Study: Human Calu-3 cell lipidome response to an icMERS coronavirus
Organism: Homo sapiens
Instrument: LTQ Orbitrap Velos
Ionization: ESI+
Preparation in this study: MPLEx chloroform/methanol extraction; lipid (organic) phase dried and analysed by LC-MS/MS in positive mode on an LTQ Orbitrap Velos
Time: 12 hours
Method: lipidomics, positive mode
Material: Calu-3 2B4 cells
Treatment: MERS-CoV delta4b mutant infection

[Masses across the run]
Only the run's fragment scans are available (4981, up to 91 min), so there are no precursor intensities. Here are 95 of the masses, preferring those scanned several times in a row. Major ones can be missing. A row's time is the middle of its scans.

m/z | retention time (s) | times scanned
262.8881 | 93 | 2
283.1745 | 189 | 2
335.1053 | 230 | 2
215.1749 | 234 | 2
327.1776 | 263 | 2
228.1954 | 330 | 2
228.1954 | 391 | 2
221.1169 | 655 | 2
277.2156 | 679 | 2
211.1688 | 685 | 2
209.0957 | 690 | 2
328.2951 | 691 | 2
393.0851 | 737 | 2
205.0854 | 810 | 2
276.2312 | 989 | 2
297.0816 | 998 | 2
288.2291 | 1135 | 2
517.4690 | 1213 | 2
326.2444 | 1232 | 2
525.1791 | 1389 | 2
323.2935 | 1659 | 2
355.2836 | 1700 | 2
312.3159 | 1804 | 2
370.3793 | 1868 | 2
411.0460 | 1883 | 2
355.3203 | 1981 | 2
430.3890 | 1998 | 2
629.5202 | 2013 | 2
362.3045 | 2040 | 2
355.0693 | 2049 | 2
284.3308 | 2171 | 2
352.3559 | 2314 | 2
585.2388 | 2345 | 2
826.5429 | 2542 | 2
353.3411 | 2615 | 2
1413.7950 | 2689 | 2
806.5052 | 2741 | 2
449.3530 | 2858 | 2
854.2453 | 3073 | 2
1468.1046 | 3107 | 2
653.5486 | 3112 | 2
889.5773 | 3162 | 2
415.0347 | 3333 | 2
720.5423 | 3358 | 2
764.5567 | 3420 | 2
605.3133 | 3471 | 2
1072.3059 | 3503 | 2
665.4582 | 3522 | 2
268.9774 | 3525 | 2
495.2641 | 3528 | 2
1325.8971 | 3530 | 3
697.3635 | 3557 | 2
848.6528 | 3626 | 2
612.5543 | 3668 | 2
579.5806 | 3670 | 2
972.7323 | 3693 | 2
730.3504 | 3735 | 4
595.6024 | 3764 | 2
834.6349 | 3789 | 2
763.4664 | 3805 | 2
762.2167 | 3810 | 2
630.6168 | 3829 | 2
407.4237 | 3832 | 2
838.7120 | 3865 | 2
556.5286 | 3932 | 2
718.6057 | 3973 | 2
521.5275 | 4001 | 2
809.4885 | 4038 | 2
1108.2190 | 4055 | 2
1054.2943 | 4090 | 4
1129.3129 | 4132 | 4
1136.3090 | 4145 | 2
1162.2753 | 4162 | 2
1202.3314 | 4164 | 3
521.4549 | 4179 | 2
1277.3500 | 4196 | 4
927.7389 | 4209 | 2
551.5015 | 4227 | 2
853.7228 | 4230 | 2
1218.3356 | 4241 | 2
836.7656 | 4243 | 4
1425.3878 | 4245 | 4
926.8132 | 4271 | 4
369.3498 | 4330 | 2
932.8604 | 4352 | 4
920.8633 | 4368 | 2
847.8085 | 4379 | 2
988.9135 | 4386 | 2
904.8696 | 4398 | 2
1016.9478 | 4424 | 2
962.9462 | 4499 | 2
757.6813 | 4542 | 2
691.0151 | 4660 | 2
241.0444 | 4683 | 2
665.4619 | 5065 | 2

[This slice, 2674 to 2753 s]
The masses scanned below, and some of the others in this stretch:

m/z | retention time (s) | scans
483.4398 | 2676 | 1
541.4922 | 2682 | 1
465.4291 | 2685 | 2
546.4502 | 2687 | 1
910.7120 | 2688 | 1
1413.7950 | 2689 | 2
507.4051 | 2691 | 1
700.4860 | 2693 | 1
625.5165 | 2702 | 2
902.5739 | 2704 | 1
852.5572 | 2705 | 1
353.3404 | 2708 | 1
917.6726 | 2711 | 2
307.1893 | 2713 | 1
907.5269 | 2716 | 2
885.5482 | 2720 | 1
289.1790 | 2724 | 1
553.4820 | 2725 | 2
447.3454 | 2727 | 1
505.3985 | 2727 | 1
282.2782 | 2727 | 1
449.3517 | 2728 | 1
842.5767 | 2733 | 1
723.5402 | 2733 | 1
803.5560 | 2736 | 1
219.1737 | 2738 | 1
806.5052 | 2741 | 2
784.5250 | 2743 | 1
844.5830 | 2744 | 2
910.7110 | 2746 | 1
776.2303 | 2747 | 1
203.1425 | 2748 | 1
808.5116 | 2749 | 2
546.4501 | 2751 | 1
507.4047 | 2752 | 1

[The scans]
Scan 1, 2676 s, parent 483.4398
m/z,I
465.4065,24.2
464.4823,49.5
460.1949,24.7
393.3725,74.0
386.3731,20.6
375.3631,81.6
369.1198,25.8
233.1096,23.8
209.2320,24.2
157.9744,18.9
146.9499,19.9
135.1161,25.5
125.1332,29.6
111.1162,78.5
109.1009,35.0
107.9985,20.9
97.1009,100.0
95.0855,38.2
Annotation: The ion is C30H59O4+.
Chance of each structure for C30H58O4 [M+H]+: CCCCCCCCCCC(O)C1CCC(C2CCC(C(O)CCCCCCCCCC)O2)O1, p=8% | dimethyl octacosanedioate, COC(=O)CCCCCCCCCCCCCCCCCCCCCCCCCCC(=O)OC, p=4% | 29-methoxy-29-oxononacosanoic acid, COC(=O)CCCCCCCCCCCCCCCCCCCCCCCCCCCC(=O)O, p=4% | none of these, p=84%

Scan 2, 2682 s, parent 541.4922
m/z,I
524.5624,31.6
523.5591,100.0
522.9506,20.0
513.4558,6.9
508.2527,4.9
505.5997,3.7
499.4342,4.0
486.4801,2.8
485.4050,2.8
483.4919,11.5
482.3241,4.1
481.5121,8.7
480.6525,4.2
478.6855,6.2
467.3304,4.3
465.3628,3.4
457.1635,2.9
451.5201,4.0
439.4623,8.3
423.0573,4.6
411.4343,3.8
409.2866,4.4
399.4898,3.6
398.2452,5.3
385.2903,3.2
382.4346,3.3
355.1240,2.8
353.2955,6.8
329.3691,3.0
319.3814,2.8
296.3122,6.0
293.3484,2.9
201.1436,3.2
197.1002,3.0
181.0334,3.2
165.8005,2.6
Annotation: Ion formula probably C32H65N2O4+. A better scan would help confirm this.

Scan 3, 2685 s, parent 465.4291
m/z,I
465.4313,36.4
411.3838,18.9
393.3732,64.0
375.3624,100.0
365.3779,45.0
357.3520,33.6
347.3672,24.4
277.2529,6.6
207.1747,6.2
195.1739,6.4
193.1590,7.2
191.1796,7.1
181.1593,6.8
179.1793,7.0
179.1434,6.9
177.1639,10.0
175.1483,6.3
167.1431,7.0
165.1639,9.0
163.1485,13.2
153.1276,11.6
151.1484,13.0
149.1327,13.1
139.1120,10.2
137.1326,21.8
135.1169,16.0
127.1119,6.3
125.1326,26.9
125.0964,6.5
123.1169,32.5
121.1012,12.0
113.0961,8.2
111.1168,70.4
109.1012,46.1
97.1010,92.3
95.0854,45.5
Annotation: Ion formula probably C30H57O3+.

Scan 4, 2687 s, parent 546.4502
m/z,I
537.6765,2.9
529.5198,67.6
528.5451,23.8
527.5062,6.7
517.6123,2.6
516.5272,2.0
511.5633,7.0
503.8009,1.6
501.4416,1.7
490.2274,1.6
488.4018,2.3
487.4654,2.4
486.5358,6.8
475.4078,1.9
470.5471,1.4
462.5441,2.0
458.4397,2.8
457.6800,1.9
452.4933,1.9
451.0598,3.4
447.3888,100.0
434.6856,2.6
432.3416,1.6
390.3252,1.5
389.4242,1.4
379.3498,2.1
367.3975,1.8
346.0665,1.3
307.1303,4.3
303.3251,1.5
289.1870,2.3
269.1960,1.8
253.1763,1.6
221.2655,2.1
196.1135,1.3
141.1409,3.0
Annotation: Ion formula probably C34H60NO4+. A better scan would help confirm this.

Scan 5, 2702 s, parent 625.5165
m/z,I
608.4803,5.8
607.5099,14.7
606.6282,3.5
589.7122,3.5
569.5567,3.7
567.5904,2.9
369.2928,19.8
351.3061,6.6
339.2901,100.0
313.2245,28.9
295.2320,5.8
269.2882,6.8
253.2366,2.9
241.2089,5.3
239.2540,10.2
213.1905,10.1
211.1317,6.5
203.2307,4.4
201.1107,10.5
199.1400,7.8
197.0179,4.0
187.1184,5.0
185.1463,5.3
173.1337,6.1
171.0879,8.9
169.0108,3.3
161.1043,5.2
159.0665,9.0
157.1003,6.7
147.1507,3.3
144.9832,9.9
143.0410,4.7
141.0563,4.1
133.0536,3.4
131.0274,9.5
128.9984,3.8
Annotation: Precursor loses H2O to 607.5099. Ion C41H69O4+, likely [M+H-H2O]+ of C41H70O5; structure open. A better scan would help confirm this.

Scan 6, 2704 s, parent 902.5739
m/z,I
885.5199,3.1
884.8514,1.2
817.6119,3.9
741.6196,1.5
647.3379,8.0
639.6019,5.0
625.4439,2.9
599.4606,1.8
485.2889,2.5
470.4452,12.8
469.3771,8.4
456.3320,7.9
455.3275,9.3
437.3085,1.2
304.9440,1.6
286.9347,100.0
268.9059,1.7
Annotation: Ion formula probably C47H85NO13P+. Another ion of the same compound would help confirm this. Some main peaks are unassigned, so the spectrum may be mixed.

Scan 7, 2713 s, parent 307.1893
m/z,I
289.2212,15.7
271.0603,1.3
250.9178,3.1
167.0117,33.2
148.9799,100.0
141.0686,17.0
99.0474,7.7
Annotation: The ion is C18H27O4+. A better scan would help confirm this. Some main peaks are unassigned, so the spectrum may be mixed.

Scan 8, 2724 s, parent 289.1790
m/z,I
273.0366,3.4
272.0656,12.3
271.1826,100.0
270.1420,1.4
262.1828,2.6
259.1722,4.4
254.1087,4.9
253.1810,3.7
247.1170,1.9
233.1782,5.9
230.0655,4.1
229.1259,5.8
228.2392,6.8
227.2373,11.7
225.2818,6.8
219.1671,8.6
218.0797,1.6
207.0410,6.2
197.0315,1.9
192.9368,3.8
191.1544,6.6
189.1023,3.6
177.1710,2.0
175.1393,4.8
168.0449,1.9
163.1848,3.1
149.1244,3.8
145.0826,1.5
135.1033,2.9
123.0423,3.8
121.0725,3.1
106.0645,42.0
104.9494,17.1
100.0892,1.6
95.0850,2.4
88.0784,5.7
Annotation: Ion formula probably C18H25O3+. A better scan would help confirm this. Some main peaks are unassigned, so the spectrum may be mixed.

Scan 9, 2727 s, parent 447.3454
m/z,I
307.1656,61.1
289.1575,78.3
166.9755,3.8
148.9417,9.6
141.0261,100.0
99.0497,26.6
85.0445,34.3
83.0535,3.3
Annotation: Ion formula probably C28H47O4+. A better scan would help confirm this. Some main peaks are unassigned, so the spectrum may be mixed.

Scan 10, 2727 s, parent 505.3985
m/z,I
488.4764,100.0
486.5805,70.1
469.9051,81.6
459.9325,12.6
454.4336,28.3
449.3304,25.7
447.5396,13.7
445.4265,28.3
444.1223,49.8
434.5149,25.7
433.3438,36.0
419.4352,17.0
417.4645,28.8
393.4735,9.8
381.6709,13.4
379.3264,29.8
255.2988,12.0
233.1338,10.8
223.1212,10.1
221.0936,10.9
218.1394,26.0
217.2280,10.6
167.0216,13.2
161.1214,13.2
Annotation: Ion formula probably C30H53N2O4+. A better scan would help confirm this.

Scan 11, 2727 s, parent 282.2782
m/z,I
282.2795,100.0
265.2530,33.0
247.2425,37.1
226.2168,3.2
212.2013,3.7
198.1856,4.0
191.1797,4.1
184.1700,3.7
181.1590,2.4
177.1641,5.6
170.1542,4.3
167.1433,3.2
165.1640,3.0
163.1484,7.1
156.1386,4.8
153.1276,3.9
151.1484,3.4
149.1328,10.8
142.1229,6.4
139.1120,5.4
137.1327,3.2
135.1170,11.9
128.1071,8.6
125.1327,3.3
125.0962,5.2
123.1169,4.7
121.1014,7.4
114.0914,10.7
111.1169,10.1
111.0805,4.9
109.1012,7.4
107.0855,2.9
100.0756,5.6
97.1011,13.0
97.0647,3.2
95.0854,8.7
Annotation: Precursor loses NH3 to 265.2530, H2O + NH3 to 247.2425. Tentatively the lipid FA 18:1 amide (C18H35NO, [M+H]+).

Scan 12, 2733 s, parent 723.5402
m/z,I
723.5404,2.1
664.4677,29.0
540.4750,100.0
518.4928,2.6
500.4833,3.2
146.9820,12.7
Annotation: Precursor loses C3H9N to 664.4677. Tentatively the lipid SM 34:2;O2 (C39H77N2O6P, [M+Na]+).

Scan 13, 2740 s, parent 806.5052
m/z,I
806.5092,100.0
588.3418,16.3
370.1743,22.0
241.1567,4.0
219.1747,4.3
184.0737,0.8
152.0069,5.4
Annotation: Tentatively CC(C)Cc1cc(Cn2c(=O)n(Cc3cc(CC(C)C)c(O)c(C(C)(C)C)c3)c(=O)n(Cc3cc(CC(C)C)c(O)c(C(C)(C)C)c3)c2=O)cc(C(C)(C)C)c1O or a related isomer (C48H69N3O6, [M+Na]+).

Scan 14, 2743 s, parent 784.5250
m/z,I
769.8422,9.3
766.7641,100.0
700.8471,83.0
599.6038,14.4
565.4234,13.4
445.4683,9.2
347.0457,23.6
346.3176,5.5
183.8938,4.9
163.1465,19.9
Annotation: Appears at about the same time as scan 13, and together they fit one molecule, C48H69N3O6, as [M+Na]+ there and [M+H]+ here. That would make the ion C48H70N3O6+.

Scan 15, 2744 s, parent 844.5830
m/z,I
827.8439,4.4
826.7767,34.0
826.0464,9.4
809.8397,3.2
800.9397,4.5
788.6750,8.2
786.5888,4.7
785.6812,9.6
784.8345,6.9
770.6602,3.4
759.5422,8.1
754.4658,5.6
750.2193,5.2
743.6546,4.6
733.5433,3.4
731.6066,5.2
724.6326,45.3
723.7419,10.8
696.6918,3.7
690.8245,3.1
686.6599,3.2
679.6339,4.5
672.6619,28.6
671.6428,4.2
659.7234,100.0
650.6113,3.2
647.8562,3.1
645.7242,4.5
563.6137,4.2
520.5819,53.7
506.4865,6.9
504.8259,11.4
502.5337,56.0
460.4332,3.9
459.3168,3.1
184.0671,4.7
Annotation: Ion formula probably C49H83NO8P+. Some main peaks are unassigned, so the spectrum may be mixed.

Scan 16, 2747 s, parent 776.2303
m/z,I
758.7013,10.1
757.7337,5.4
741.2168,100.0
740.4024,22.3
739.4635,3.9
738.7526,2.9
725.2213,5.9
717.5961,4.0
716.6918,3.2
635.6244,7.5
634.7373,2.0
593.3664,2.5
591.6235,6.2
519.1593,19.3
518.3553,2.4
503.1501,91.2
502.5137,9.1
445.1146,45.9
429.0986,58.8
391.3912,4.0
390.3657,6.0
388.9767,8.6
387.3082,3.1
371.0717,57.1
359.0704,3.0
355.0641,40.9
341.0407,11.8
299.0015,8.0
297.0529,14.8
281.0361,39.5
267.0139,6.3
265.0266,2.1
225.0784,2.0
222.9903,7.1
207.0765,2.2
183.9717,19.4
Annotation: Likely siloxane background ion. A better scan would help confirm this.

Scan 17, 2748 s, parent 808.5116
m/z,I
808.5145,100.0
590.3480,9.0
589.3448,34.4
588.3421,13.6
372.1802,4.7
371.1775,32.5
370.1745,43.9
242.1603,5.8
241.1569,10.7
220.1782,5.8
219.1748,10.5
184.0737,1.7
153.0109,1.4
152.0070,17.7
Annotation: Ion formula probably C48H69N3NaO6+. What was isolated is the M+2 isotope of that ion.

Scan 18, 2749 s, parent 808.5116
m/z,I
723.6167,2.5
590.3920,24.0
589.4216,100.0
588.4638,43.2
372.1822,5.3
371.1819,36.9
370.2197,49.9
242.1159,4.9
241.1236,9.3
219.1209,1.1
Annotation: Tentatively Irganox 3114, CC(C)(C)c1cc(Cn2c(=O)n(Cc3cc(C(C)(C)C)c(O)c(C(C)(C)C)c3)c(=O)n(Cc3cc(C(C)(C)C)c(O)c(C(C)(C)C)c3)c2=O)cc(C(C)(C)C)c1O (C48H69N3O6, [M+Na]+). What was isolated is the M+2 isotope of that ion.

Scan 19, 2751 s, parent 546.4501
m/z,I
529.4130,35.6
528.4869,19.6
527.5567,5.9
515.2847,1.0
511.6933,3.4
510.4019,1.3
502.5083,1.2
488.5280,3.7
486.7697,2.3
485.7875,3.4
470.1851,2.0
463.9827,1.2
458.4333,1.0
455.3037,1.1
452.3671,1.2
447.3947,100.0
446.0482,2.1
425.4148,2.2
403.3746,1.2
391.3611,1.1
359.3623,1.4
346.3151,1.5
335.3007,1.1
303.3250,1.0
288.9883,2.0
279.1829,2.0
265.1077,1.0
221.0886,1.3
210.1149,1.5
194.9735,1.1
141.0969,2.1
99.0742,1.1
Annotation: Ion formula probably C34H60NO4+. A better scan would help confirm this.

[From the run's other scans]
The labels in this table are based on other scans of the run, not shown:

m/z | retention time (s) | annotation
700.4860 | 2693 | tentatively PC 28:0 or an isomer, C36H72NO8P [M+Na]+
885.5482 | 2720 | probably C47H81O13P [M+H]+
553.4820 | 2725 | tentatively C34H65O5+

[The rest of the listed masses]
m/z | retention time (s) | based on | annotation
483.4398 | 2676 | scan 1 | C30H59O4+
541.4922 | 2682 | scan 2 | tentatively C32H65N2O4+
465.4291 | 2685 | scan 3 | tentatively C30H57O3+
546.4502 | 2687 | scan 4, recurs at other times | tentatively C34H60NO4+ (perhaps background, or a peak's tail)
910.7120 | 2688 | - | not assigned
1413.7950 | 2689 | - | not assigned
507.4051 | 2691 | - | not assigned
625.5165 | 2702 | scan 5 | probably C41H70O5 [M+H-H2O]+
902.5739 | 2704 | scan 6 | tentatively C47H85NO13P+ (the spectrum may be mixed)
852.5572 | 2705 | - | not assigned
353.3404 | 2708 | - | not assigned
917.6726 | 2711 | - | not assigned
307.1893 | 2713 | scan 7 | probably C18H27O4+ (the spectrum may be mixed)
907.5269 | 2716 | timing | probably [M+Na]+ of the molecule that gives 885.5482 (C47H81O13P)
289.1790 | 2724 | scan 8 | tentatively C18H25O3+ (the spectrum may be mixed)
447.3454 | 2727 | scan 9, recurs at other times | tentatively C28H47O4+ (the spectrum may be mixed) (perhaps background, or a peak's tail)
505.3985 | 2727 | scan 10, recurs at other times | tentatively C30H53N2O4+ (perhaps background, or a peak's tail)
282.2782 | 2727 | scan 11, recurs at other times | tentatively FA 18:1 amide, C18H35NO [M+H]+, usually a lab contaminant (perhaps background, or a peak's tail)
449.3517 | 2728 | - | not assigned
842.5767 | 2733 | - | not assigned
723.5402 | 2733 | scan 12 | tentatively SM 34:2;O2, C39H77N2O6P [M+Na]+
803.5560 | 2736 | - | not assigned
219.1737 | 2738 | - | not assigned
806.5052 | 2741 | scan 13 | tentatively CC(C)Cc1cc(Cn2c(=O)n(Cc3cc(CC(C)C)c(O)c(C(C)(C)C)c3)c(=O)n(Cc3cc(CC(C)C)c(O)c(C(C)(C)C)c3)c2=O)cc(C(C)(C)C)c1O or an isomer, C48H69N3O6 [M+Na]+, usually a lab contaminant
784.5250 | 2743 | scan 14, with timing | probably [M+H]+ of the molecule that gives 806.5052 (C48H69N3O6), usually a lab contaminant
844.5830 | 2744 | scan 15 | tentatively C49H83NO8P+ (the spectrum may be mixed)
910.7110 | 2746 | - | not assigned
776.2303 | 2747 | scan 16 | probably a siloxane background ion
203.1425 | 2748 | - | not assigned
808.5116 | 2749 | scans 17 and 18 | perhaps an isotope peak of C48H69N3NaO6+
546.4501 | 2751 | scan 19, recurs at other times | tentatively C34H60NO4+ (perhaps background, or a peak's tail)
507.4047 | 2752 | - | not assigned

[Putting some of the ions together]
- At 2720 s, 2 masses probably come from one molecule, C47H81O13P: 885.5482 [M+H]+ and 907.5269 [M+Na]+.
- At 2741 s, 2 masses probably come from one molecule, tentatively CC(C)Cc1cc(Cn2c(=O)n(Cc3cc(CC(C)C)c(O)c(C(C)(C)C)c3)c(=O)n(Cc3cc(CC(C)C)c(O)c(C(C)(C)C)c3)c2=O)cc(C(C)(C)C)c1O or an isomer (C48H69N3O6), usually a lab contaminant: 806.5052 [M+Na]+ and 784.5250 [M+H]+.